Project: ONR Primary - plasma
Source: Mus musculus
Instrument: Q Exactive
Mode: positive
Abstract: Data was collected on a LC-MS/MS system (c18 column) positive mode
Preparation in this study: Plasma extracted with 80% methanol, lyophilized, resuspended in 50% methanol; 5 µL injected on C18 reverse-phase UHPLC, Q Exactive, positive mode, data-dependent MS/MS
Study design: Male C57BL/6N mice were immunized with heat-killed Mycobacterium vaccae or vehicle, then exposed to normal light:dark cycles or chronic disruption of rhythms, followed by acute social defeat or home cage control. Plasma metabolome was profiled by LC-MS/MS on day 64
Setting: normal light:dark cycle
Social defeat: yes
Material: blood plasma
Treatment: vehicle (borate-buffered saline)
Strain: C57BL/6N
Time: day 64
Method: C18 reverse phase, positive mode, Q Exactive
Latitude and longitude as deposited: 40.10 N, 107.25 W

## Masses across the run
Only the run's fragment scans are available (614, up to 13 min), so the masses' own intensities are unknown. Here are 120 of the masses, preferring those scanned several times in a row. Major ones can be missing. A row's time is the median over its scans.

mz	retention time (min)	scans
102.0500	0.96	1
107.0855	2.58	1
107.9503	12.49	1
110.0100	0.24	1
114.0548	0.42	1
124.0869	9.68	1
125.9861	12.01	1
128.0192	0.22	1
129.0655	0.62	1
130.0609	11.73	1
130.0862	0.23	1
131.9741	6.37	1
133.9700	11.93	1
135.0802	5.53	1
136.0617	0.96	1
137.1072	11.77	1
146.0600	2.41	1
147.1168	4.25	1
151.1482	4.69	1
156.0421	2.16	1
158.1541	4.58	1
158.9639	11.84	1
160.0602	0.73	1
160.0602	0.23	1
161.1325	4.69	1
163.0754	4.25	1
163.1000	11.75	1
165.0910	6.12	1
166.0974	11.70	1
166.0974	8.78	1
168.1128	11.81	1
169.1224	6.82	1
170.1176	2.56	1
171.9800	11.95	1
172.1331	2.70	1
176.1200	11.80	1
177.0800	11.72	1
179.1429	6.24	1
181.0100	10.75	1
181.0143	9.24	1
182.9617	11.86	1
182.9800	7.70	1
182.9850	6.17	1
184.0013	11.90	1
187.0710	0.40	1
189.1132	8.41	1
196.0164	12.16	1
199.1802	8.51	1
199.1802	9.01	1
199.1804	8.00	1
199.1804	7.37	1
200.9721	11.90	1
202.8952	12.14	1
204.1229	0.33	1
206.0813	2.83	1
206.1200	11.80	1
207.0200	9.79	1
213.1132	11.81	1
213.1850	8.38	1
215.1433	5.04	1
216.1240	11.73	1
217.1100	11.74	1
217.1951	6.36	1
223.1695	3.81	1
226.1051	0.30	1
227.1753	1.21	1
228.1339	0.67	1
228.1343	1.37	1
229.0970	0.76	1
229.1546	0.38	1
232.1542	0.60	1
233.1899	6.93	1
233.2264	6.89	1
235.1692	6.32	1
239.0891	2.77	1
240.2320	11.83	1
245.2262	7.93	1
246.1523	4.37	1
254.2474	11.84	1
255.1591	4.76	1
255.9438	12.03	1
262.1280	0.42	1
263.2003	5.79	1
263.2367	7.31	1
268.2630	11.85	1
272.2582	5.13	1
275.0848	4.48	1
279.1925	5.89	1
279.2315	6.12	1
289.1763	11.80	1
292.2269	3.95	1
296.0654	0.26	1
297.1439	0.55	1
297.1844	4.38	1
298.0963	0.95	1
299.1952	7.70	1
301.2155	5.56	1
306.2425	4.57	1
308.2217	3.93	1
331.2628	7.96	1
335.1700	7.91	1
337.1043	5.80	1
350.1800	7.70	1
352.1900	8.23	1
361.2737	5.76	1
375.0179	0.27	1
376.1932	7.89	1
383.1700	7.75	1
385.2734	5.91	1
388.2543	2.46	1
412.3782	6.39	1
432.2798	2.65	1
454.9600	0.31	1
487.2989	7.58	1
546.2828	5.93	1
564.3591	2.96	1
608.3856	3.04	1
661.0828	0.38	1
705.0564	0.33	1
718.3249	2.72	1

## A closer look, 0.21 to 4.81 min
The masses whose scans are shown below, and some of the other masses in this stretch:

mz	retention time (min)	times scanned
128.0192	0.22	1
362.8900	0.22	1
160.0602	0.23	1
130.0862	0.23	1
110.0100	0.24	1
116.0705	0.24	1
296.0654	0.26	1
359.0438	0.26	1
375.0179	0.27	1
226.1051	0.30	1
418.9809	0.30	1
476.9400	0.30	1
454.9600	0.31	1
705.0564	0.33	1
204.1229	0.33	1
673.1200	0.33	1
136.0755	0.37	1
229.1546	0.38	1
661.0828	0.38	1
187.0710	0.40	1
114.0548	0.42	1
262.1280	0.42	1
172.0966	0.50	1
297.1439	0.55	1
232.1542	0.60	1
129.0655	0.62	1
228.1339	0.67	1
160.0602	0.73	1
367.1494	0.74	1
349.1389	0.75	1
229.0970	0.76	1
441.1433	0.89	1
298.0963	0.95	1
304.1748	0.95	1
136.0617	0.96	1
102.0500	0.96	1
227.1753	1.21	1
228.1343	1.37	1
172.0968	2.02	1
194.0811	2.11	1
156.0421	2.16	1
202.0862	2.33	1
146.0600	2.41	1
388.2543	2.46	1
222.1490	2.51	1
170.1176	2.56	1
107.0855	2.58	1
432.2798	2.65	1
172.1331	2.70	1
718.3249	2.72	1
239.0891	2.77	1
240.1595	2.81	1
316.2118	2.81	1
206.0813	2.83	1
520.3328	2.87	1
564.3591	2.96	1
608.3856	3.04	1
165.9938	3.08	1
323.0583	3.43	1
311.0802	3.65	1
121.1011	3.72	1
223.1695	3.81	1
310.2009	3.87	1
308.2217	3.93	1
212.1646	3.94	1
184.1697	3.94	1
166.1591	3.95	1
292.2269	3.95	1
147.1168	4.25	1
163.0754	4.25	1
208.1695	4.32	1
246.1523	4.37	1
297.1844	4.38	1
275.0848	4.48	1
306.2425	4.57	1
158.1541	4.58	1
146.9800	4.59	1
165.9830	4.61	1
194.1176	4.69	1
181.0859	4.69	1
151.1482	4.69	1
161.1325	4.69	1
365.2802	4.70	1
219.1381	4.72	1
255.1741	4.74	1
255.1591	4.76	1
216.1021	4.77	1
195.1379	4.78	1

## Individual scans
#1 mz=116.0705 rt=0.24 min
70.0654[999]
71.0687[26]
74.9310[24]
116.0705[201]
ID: Ion C5H10NO2+, likely [M+H]+ of C5H9NO2; structure open. (p = 0.86).
Ranked candidates for C5H9NO2 [M+H]+:
  Proline, O=C(O)C1CCCN1 0.34
  2-amino-3-methylbut-3-enoic acid, C=C(C)C(N)C(=O)O 0.06
  Allylglycine, C=CCC(N)C(=O)O 0.05
  not listed 0.55
Peaks:
  116.0705: C5H10NO2+ (precursor)
  70.0654: C4H8N+ (CH2O2 lost)

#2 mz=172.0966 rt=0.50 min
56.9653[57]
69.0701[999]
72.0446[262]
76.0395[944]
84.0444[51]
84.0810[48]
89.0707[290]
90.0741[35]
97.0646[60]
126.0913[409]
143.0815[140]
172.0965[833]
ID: The ion is C8H14NO3+. (p = 1.00). Class: Carboxylic acids and derivatives.
Peaks:
  172.0965: C8H14NO3+ (precursor)
  126.0913: C7H12NO+ (CH2O2 lost)
  97.0646: C6H9O+ (C2H5NO2 lost)
  84.0810: C5H10N+ (C3H4O3 lost)
  84.0444: C4H6NO+ (C4H8O2 lost)
  76.0395: C2H6NO2+ (C6H8O lost)
  72.0446: C3H6NO+ (C5H8O2 lost)
  69.0701: C5H9+ (C3H5NO3 lost)

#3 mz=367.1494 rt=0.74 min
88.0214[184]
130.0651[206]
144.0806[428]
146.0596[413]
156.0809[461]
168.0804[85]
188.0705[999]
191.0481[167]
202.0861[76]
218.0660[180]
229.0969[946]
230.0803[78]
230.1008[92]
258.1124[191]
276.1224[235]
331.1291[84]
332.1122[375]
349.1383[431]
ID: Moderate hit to 1-beta-D-Glucopyranosyl-L-tryptophan, NC(Cc1cn(C2OC(CO)C(O)C(O)C2O)c2ccccc12)C(=O)O; C17H22N2O7 as [M+H]+. The formula is firmer than the structure.
Peaks:
  332.1122: C17H18NO6+ (H2O + NH3 lost)
  276.1224: C15H18NO4+ (C2H5NO3 lost)
  258.1124: C15H16NO3+ (C2H7NO4 lost)
  230.0803: C13H12NO3+ (C4H11NO4 lost)
  229.0969: C13H13N2O2+ (C4H10O5 lost)
  218.0660: C8H12NO6+ (C9H11NO lost)
  202.0861: C12H12NO2+ (C5H11NO5 lost)
  188.0705: C11H10NO2+ (C6H13NO5 lost)
  168.0804: C12H10N+ (C5H13NO7 lost)
  156.0809: C11H10N+
  146.0596: C9H8NO+
  144.0806: C10H10N+
  130.0651: C9H8N+

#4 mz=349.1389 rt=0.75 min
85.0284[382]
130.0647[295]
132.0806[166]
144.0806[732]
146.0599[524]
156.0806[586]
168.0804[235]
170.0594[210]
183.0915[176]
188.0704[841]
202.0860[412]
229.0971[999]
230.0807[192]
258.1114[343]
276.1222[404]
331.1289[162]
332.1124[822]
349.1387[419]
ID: Comes out with scan 3, and the two masses fit one molecule, C17H22N2O7, as [M+H]+ there and [M+H-H2O]+ here. The ion is then C17H21N2O6+.
Peaks:
  349.1387: C17H21N2O6+ (precursor)
  332.1124: C17H18NO6+ (NH3 lost)
  276.1222: C15H18NO4+ (C2H3NO2 lost)
  258.1114: C15H16NO3+ (C2H5NO3 lost)
  230.0807: C13H12NO3+ (C4H9NO3 lost)
  229.0971: C13H13N2O2+ (C4H8O4 lost)
  202.0860: C12H12NO2+ (C5H9NO4 lost)
  188.0704: C11H10NO2+ (C6H11NO4 lost)
  183.0915: C12H11N2+ (C5H10O6 lost)
  170.0594: C11H8NO+ (C6H13NO5 lost)
  168.0804: C12H10N+ (C5H11NO6 lost)
  156.0806: C11H10N+ (C6H11NO6 lost)
  146.0599: C9H8NO+
  144.0806: C10H10N+
  132.0806: C9H10N+
  130.0647: C9H8N+
  85.0284: C4H5O2+

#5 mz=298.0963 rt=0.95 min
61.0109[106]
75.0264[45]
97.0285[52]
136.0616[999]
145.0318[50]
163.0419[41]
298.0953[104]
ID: Putatively 5'-methylthioadenosine (C11H15N5O3S, [M+H]+): CSCC1OC(n2cnc3c(N)ncnc32)C(O)C1O.
Peaks:
  298.0953: C11H16N5O3S+ (precursor)
  163.0419: C6H11O3S+ (piece *C1OC(CSC)C(O)C1O)
  145.0318: C6H9O2S+ (C5H7N5O lost)
  136.0616: C5H6N5+ protonated adenine
  97.0285: C5H5O2+
  75.0264: C3H7S+
  61.0109: C2H5S+

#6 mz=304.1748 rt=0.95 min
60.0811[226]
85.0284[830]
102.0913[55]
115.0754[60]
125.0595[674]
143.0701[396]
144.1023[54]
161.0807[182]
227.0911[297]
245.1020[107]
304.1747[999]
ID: acylcarnitine; CAR 7:1;O2; C14H25NO6; [M+H]+.
Peaks:
  304.1747: C14H26NO6+ (precursor)
  245.1020: C11H17O6+ (C3H9N lost)
  227.0911: C11H15O5+
  161.0807: C7H13O4+ (C7H13NO2 lost)
  144.1023: C7H14NO2+ (C7H12O4 lost)
  143.0701: C7H11O3+ (C7H15NO3 lost)
  125.0595: C7H9O2+ (C7H17NO4 lost)
  115.0754: C6H11O2+ (C8H15NO4 lost)
  102.0913: C5H12NO+
  85.0284: C4H5O2+
  60.0811: C3H10N+

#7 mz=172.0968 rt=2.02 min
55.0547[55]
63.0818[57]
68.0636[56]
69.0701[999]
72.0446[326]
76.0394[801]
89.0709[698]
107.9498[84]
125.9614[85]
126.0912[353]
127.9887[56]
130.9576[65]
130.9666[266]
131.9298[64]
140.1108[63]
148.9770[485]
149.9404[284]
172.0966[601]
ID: Ion C8H14NO3+, likely [M+H]+ of C8H13NO3; structure open. (p = 0.77).
Peaks:
  172.0966: C8H14NO3+ (precursor)
  126.0912: C7H12NO+ (CH2O2 lost)
  76.0394: C2H6NO2+ (C6H8O lost)
  72.0446: C3H6NO+ (C5H8O2 lost)
  69.0701: C5H9+ (C3H5NO3 lost)
  55.0547: C4H7+ (C4H7NO3 lost)

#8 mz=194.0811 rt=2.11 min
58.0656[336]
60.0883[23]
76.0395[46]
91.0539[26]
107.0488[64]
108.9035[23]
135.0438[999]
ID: The ion is C10H12NO3+. (p = 0.99).
Ranked candidates for C10H11NO3 [M+H]+:
  Phenylacetylglycine, O=C(O)CNC(=O)Cc1ccccc1 0.22
  not listed 0.78
Peaks:
  135.0438: C8H7O2+ (C2H5NO lost)
  107.0488: C7H7O+ (C3H5NO2 lost)
  76.0395: C2H6NO2+ (C8H6O lost)
  58.0656: C3H8N+ (C7H4O3 lost)

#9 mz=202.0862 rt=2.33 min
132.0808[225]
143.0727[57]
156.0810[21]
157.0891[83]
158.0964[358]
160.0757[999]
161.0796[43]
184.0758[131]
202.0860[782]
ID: The ion is C12H12NO2+. (p = 0.99).
Peaks:
  202.0860: C12H12NO2+ (precursor)
  184.0758: C12H10NO+ (H2O lost)
  160.0757: C10H10NO+ (C2H2O lost)
  158.0964: C11H12N+ (CO2 lost)
  132.0808: C9H10N+ (C3H2O2 lost)

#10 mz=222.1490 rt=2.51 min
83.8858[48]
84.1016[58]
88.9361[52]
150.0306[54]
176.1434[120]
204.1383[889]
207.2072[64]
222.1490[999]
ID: The ion is C13H20NO2+. (p = 0.97).
Peaks:
  222.1490: C13H20NO2+ (precursor)
  204.1383: C13H18NO+ (H2O lost)
  176.1434: C12H18N+ (CH2O2 lost)

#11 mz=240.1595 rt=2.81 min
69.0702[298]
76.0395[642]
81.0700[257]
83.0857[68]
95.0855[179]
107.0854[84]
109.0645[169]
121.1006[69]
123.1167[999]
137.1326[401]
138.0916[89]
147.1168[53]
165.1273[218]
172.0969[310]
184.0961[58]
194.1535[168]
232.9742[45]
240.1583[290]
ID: Ion C13H22NO3+, likely [M+H]+ of C13H21NO3; structure open. (p = 0.74).
Ranked candidates for C13H21NO3 [M+H]+:
  CC(C)=CCCC(C)=CCC(=O)NCC(=O)O (in silico) 0.10
  C=C(C)C(CC=C(C)C)CC(=O)NCC(=O)O (in silico) 0.04
  not listed 0.86
Peaks:
  240.1583: C13H22NO3+ (precursor)
  194.1535: C12H20NO+ (CH2O2 lost)
  184.0961: C9H14NO3+ (C4H8 lost)
  172.0969: C8H14NO3+ (C5H8 lost)
  165.1273: C11H17O+ (C2H5NO2 lost)
  147.1168: C11H15+ (C2H7NO3 lost)
  138.0916: C8H12NO+ (C5H10O2 lost)
  137.1326: C10H17+ (C3H5NO3 lost)
  123.1167: C9H15+ (C4H7NO3 lost)
  121.1006: C9H13+ (C4H9NO3 lost)
  109.0645: C7H9O+ (C6H13NO2 lost)
  107.0854: C8H11+ (C5H11NO3 lost)
  95.0855: C7H11+ (C6H11NO3 lost)
  83.0857: C6H11+ (C7H11NO3 lost)
  81.0700: C6H9+ (C7H13NO3 lost)
  76.0395: C2H6NO2+ (C11H16O lost)
  69.0702: C5H9+ (C8H13NO3 lost)

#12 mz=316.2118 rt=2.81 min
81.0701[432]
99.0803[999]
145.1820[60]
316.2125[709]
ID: Best ion formula, uncertain: C16H30NO5+. (p = 0.90).
Peaks:
  316.2125: C16H30NO5+ (precursor)
  99.0803: C6H11O+
  81.0701: C6H9+

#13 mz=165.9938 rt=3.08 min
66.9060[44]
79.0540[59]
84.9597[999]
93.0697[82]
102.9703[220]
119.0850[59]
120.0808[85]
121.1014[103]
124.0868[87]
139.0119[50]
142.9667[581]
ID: Unknown.

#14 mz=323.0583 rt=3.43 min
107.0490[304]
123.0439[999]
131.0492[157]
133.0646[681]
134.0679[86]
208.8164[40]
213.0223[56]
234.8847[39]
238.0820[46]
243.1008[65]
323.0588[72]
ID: Ion C15H15O6S+, likely [M+H]+ of C15H14O6S; structure open. (p = 0.98).
Ranked candidates for C15H14O6S [M+H]+:
  O=S(=O)(O)Oc1ccc(C2COc3cc(O)ccc3C2)cc1 0.31
  not listed 0.69
Peaks:
  323.0588: C15H15O6S+ (precursor)
  243.1008: C15H15O3+ (SO3 lost)
  213.0223: C9H9O4S+ (C6H6O2 lost)
  133.0646: C9H9O+ (C6H6O5S lost)
  131.0492: C9H7O+ (C6H8O5S lost)
  123.0439: C7H7O2+
  107.0490: C7H7O+

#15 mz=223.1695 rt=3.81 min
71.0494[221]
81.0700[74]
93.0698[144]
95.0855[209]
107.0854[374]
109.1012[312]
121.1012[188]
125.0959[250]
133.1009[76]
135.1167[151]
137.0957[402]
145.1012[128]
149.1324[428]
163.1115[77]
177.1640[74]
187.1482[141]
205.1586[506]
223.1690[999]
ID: The ion is C14H23O2+. (p = 1.00).
Peaks:
  223.1690: C14H23O2+ (precursor)
  205.1586: C14H21O+ (H2O lost)
  187.1482: C14H19+ (2 H2O lost)
  177.1640: C13H21+ (CH2O2 lost)
  163.1115: C11H15O+ (C3H8O lost)
  149.1324: C11H17+ (C3H6O2 lost)
  145.1012: C11H13+
  137.0957: C9H13O+ (C5H10O lost)
  135.1167: C10H15+ (C4H8O2 lost)
  133.1009: C10H13+ (C4H10O2 lost)
  125.0959: C8H13O+ (C6H10O lost)
  121.1012: C9H13+ (C5H10O2 lost)
  109.1012: C8H13+ (C6H10O2 lost)
  107.0854: C8H11+ (C6H12O2 lost)
  95.0855: C7H11+ (C7H12O2 lost)
  93.0698: C7H9+ (C7H14O2 lost)
  81.0700: C6H9+ (C8H14O2 lost)
  71.0494: C4H7O+ (C10H16O lost)

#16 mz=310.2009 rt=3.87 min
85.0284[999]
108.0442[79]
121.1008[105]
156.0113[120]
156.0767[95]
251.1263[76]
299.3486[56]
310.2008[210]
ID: The ion is C17H28NO4+. (p = 0.94).
Peaks:
  310.2008: C17H28NO4+ (precursor)
  121.1008: C9H13+ (C8H15NO4 lost)
  108.0442: C6H6NO+
  85.0284: C4H5O2+

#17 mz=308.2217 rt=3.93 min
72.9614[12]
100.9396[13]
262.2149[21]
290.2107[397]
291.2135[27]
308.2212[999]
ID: Ion C18H30NO3+, likely [M+H]+ of C18H29NO3; structure open. (p = 0.99).
Ranked candidates for C18H29NO3 [M+H]+:
  1-hydroxy-12-(5-hydroxy-6-methylpyridin-2-yl)dodecan-6-one, Cc1nc(CCCCCCC(=O)CCCCCO)ccc1O 0.06
  12-(4-hydroxyanilino)dodecanoic acid, O=C(O)CCCCCCCCCCCNc1ccc(O)cc1 0.04
  O=C(O)CC1(CN2CC3(CCCCC3)CC2=O)CCCCC1 0.03
  not listed 0.87
Peaks:
  308.2212: C18H30NO3+ (precursor)
  290.2107: C18H28NO2+ (H2O lost)

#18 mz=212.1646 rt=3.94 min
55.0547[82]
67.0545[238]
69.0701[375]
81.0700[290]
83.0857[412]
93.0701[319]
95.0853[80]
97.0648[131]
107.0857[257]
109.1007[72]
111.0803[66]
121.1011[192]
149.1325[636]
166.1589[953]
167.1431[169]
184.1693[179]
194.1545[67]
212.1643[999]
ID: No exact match. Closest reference: Dodecanedioic acid, O=C(O)CCCCCCCCCCC(=O)O ([M+H-H2O]+ 213.1485), shifted by -0.9840 (+HN -O). Ion formula C12H22NO2+. The formula is firmer than the structure.
Peaks:
  212.1643: C12H22NO2+ (precursor)
  167.1431: C11H19O+ (CH3NO lost)
  166.1589: C11H20N+ (CH2O2 lost)
  149.1325: C11H17+ (CH5NO2 lost)
  121.1011: C9H13+ (C3H9NO2 lost)
  111.0803: C7H11O+ (C5H11NO lost)
  109.1007: C8H13+ (C4H9NO2 lost)
  107.0857: C8H11+ (C4H11NO2 lost)
  97.0648: C6H9O+ (C6H13NO lost)
  95.0853: C7H11+ (C5H11NO2 lost)
  93.0701: C7H9+ (C5H13NO2 lost)
  83.0857: C6H11+ (C6H11NO2 lost)
  81.0700: C6H9+ (C6H13NO2 lost)
  69.0701: C5H9+ (C7H13NO2 lost)
  67.0545: C5H7+ (C7H15NO2 lost)
  55.0547: C4H7+ (C8H15NO2 lost)

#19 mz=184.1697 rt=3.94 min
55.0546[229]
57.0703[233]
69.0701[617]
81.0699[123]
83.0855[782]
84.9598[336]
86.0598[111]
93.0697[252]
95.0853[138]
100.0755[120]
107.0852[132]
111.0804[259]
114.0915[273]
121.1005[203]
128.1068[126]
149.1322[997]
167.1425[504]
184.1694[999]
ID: The ion is C11H22NO+. (p = 0.99).
Peaks:
  184.1694: C11H22NO+ (precursor)
  167.1425: C11H19O+ (NH3 lost)
  149.1322: C11H17+ (H2O + NH3 lost)
  128.1068: C7H14NO+ (C4H8 lost)
  121.1005: C9H13+
  114.0915: C6H12NO+ (C5H10 lost)
  111.0804: C7H11O+ (C4H11N lost)
  107.0852: C8H11+
  100.0755: C5H10NO+ (C6H12 lost)
  95.0853: C7H11+ (C4H11NO lost)
  93.0697: C7H9+
  86.0598: C4H8NO+ (C7H14 lost)
  83.0855: C6H11+ (C5H11NO lost)
  81.0699: C6H9+ (C5H13NO lost)
  69.0701: C5H9+ (C6H13NO lost)
  57.0703: C4H9+ (C7H13NO lost)
  55.0546: C4H7+ (C7H15NO lost)

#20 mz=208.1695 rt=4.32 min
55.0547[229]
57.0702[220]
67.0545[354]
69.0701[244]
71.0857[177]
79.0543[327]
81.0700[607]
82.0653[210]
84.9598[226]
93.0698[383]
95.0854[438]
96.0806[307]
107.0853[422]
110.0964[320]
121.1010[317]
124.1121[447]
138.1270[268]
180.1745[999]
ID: The ion is C13H22NO+. (p = 0.97).
Peaks:
  180.1745: C12H22N+ (CO lost)
  138.1270: C9H16N+ (C4H6O lost)
  124.1121: C8H14N+ (C5H8O lost)
  121.1010: C9H13+ (C4H9NO lost)
  110.0964: C7H12N+ (C6H10O lost)
  107.0853: C8H11+ (C5H11NO lost)
  96.0806: C6H10N+ (C7H12O lost)
  95.0854: C7H11+ (C6H11NO lost)
  93.0698: C7H9+ (C6H13NO lost)
  82.0653: C5H8N+ (C8H14O lost)
  81.0700: C6H9+ (C7H13NO lost)
  79.0543: C6H7+ (C7H15NO lost)
  71.0857: C5H11+ (C8H11NO lost)
  69.0701: C5H9+ (C8H13NO lost)
  67.0545: C5H7+ (C8H15NO lost)
  57.0702: C4H9+ (C9H13NO lost)
  55.0547: C4H7+ (C9H15NO lost)

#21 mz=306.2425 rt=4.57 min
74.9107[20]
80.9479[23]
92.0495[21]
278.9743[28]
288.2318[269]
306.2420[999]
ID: The ion is C19H32NO2+. (p = 0.99).
Peaks:
  306.2420: C19H32NO2+ (precursor)
  288.2318: C19H30NO+ (H2O lost)
  92.0495: C6H6N+

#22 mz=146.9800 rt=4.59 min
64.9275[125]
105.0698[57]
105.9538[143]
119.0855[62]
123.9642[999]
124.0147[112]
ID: Reads as inorganic or metal-containing ion. (p = 0.80)

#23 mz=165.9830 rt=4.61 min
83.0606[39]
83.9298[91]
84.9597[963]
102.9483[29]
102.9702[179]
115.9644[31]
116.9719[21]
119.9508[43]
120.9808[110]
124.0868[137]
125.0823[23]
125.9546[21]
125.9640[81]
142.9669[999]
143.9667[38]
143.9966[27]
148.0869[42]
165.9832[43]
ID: Reads as inorganic or metal-containing ion. (p = 0.80)

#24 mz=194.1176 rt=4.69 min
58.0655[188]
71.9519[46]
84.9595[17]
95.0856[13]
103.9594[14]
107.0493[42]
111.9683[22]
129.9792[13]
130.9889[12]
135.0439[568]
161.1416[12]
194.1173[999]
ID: [M]+ of C11H16NO2; best candidate, uncertain: (4-carboxyphenyl)methyl-trimethylazanium, C[N+](C)(C)Cc1ccc(C(=O)O)cc1. (p = 0.58).
Ranked candidates for C11H16NO2 [M]+:
  (4-carboxyphenyl)methyl-trimethylazanium, C[N+](C)(C)Cc1ccc(C(=O)O)cc1 0.58
  (3-carboxyphenyl)methyl-trimethylazanium, C[N+](C)(C)Cc1cccc(C(=O)O)c1 0.06
  not listed 0.36
Peaks:
  194.1173: C11H16NO2+ (precursor)
  135.0439: C8H7O2+ (C3H9N lost)
  107.0493: C7H7O+ (C4H9NO lost)
  58.0655: C3H8N+ (C8H8O2 lost)

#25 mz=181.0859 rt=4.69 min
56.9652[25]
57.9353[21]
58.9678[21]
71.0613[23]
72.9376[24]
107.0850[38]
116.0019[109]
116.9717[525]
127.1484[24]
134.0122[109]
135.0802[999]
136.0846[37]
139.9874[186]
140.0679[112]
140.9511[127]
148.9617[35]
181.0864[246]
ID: The ion is C10H13O3+. A better scan would help confirm this.

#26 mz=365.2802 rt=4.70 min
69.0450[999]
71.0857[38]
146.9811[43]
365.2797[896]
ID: Best ion formula, uncertain: C21H37N2O3+. (p = 0.64).
Ranked candidates for C21H36N2O3 [M+H]+:
  tetradecyl 4-imidazol-1-yl-4-oxobutanoate, CCCCCCCCCCCCCCOC(=O)CCC(=O)n1ccnc1 0.12
  not listed 0.88
Peaks:
  365.2797: C21H37N2O3+ (precursor)
  69.0450: C3H5N2+

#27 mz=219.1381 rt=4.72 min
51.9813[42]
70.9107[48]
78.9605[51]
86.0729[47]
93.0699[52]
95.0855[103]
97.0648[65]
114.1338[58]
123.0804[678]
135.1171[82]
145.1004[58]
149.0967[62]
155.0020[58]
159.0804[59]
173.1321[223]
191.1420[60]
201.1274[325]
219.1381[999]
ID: The ion is C14H19O2+. (p = 0.99).
Peaks:
  219.1381: C14H19O2+ (precursor)
  201.1274: C14H17O+ (H2O lost)
  191.1420: C13H19O+ (CO lost)
  173.1321: C13H17+ (CH2O2 lost)
  159.0804: C11H11O+ (C3H8O lost)
  149.0967: C10H13O+ (C4H6O lost)
  145.1004: C11H13+ (C3H6O2 lost)
  135.1171: C10H15+ (C4H4O2 lost)
  123.0804: C8H11O+ (C6H8O lost)
  97.0648: C6H9O+ (C8H10O lost)
  95.0855: C7H11+ (C7H8O2 lost)
  93.0699: C7H9+ (C7H10O2 lost)

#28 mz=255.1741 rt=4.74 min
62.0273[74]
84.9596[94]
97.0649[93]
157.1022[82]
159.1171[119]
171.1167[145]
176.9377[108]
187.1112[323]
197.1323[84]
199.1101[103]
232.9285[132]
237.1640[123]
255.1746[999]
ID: Best ion formula, uncertain: C18H23O+. (p = 0.81).
Ranked candidates for C18H22O [M+H]+:
  CC(C)=C(C=Cc1ccccc1)C(=O)C1CCCC1 0.13
  CC12CCC3c4ccccc4CCC3C1CCC2=O 0.11
  CC1=CCC(C)(C)c2ccc(C3(C)CC3C=O)cc21 0.03
  not listed 0.73
Peaks:
  255.1746: C18H23O+ (precursor)
  237.1640: C18H21+ (H2O lost)
  197.1323: C15H17+ (C3H6O lost)
  187.1112: C13H15O+ (C5H8 lost)
  171.1167: C13H15+ (C5H8O lost)
  159.1171: C12H15+ (C6H8O lost)
  97.0649: C6H9O+ (C12H14 lost)

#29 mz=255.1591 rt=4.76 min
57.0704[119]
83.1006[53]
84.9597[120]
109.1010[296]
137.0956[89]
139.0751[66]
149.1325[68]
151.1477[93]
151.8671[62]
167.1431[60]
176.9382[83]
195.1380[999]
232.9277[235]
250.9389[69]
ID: Ion C14H23O4+, likely [M+H]+ of C14H22O4; structure open. (p = 0.90).
Peaks:
  195.1380: C12H19O2+ (C2H4O2 lost)
  167.1431: C11H19O+ (C3H4O3 lost)
  151.1477: C11H19+ (C3H4O4 lost)
  149.1325: C11H17+ (C3H6O4 lost)
  139.0751: C8H11O2+ (C6H12O2 lost)
  137.0956: C9H13O+ (C5H10O3 lost)
  109.1010: C8H13+ (C6H10O4 lost)
  57.0704: C4H9+ (C10H14O4 lost)

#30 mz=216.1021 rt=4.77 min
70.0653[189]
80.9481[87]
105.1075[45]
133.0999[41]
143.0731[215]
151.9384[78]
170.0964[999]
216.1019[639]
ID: Ion C13H14NO2+, likely [M+H]+ of C13H13NO2; structure open. (p = 0.92).
Peaks:
  216.1019: C13H14NO2+ (precursor)
  170.0964: C12H12N+ (CH2O2 lost)
  143.0731: C10H9N+•
  70.0653: C4H8N+ (C9H6O2 lost)

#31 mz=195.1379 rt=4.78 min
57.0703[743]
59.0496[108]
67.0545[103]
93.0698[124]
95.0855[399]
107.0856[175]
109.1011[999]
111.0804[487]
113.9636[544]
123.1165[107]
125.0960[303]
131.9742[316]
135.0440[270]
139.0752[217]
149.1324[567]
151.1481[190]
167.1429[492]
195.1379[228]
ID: Ion C12H19O2+, likely [M+H]+ of C12H18O2; structure open. (p = 0.73).
Peaks:
  195.1379: C12H19O2+ (precursor)
  167.1429: C11H19O+ (CO lost)
  151.1481: C11H19+ (CO2 lost)
  149.1324: C11H17+ (CH2O2 lost)
  139.0752: C8H11O2+ (C4H8 lost)
  125.0960: C8H13O+ (C4H6O lost)
  123.1165: C9H15+ (C3H4O2 lost)
  111.0804: C7H11O+ (C5H8O lost)
  109.1011: C8H13+ (C4H6O2 lost)
  107.0856: C8H11+ (C4H8O2 lost)
  95.0855: C7H11+ (C5H8O2 lost)
  93.0698: C7H9+ (C5H10O2 lost)
  67.0545: C5H7+ (C7H12O2 lost)
  59.0496: C3H7O+ (C9H12O lost)
  57.0703: C4H9+ (C8H10O2 lost)

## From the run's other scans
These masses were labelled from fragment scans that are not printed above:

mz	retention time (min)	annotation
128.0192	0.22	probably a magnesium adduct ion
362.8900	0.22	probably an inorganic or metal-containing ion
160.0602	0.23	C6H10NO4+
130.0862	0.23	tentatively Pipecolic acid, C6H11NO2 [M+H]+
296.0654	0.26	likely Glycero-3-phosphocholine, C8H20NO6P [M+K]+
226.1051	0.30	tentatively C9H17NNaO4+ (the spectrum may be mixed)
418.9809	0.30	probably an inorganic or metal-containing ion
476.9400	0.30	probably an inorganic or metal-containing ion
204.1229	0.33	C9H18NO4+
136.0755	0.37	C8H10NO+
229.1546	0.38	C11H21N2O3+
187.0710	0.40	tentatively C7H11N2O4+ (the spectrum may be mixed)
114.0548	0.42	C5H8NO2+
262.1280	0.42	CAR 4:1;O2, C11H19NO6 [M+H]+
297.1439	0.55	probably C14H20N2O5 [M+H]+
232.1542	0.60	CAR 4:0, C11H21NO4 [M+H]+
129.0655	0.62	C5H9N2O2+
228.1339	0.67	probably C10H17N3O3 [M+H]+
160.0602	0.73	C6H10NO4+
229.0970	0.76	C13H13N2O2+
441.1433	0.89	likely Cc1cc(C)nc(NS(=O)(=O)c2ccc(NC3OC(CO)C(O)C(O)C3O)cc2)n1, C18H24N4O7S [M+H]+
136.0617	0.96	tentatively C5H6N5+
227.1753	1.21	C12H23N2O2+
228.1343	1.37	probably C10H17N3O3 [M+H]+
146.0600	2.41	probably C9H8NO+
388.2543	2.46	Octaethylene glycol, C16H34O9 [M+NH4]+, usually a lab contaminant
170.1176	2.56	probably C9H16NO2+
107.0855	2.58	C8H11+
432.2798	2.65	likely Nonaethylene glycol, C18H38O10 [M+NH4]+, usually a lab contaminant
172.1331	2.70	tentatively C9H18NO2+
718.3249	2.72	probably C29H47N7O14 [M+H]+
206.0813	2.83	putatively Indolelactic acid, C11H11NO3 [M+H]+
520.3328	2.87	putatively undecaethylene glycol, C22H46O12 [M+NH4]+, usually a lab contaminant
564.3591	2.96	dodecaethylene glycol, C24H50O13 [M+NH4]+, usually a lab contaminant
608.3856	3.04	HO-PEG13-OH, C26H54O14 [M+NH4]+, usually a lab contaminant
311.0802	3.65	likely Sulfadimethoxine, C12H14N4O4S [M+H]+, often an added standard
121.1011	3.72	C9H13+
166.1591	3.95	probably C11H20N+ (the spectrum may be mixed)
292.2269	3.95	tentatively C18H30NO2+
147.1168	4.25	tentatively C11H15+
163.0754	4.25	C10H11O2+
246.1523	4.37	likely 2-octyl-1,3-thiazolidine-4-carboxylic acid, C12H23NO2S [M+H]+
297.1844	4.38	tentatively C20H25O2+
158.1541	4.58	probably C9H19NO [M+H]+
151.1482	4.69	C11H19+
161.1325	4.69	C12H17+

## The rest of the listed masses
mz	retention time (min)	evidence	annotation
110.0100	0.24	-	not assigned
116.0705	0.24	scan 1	probably C5H9NO2 [M+H]+
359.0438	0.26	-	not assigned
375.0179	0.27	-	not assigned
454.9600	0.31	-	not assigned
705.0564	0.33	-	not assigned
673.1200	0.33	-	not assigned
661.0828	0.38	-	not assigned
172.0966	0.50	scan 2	C8H14NO3+
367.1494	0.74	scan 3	tentatively 1-beta-D-Glucopyranosyl-L-tryptophan or an isomer, C17H22N2O7 [M+H]+
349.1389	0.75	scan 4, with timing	probably [M+H-H2O]+ of the molecule that gives 367.1494 (tentatively 1-beta-D-Glucopyranosyl-L-tryptophan or an isomer)
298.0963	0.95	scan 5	putatively 5'-methylthioadenosine, C11H15N5O3S [M+H]+
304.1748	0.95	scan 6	CAR 7:1;O2, C14H25NO6 [M+H]+
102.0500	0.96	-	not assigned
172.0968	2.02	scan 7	probably C8H13NO3 [M+H]+
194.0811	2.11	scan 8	C10H12NO3+
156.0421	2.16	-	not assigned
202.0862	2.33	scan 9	C12H12NO2+
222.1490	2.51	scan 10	C13H20NO2+
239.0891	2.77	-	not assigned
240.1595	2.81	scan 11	probably C13H21NO3 [M+H]+
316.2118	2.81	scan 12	tentatively C16H30NO5+
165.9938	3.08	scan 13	not assigned
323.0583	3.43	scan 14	probably C15H14O6S [M+H]+
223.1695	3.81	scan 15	C14H23O2+
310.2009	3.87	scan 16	C17H28NO4+
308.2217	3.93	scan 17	probably C18H29NO3 [M+H]+
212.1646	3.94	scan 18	C12H22NO2+
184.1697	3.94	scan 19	C11H22NO+
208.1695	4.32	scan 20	C13H22NO+
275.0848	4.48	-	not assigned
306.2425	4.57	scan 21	C19H32NO2+
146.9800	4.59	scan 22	probably an inorganic or metal-containing ion
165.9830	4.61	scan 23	probably an inorganic or metal-containing ion
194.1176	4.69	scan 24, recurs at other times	tentatively (4-carboxyphenyl)methyl-trimethylazanium, C11H16NO2 [M]+, usually a lab contaminant (perhaps background, or a peak's tail)
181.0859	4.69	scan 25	probably C10H13O3+
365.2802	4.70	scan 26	tentatively C21H37N2O3+
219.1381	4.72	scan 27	C14H19O2+
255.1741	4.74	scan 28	tentatively C18H23O+
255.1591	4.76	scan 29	probably C14H22O4 [M+H]+
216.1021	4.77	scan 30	probably C13H13NO2 [M+H]+
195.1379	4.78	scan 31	probably C12H18O2 [M+H]+

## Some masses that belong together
- At 0.74 min, 2 masses probably come from one molecule, tentatively 1-beta-D-Glucopyranosyl-L-tryptophan or an isomer (C17H22N2O7): 367.1494 [M+H]+ and 349.1389 [M+H-H2O]+.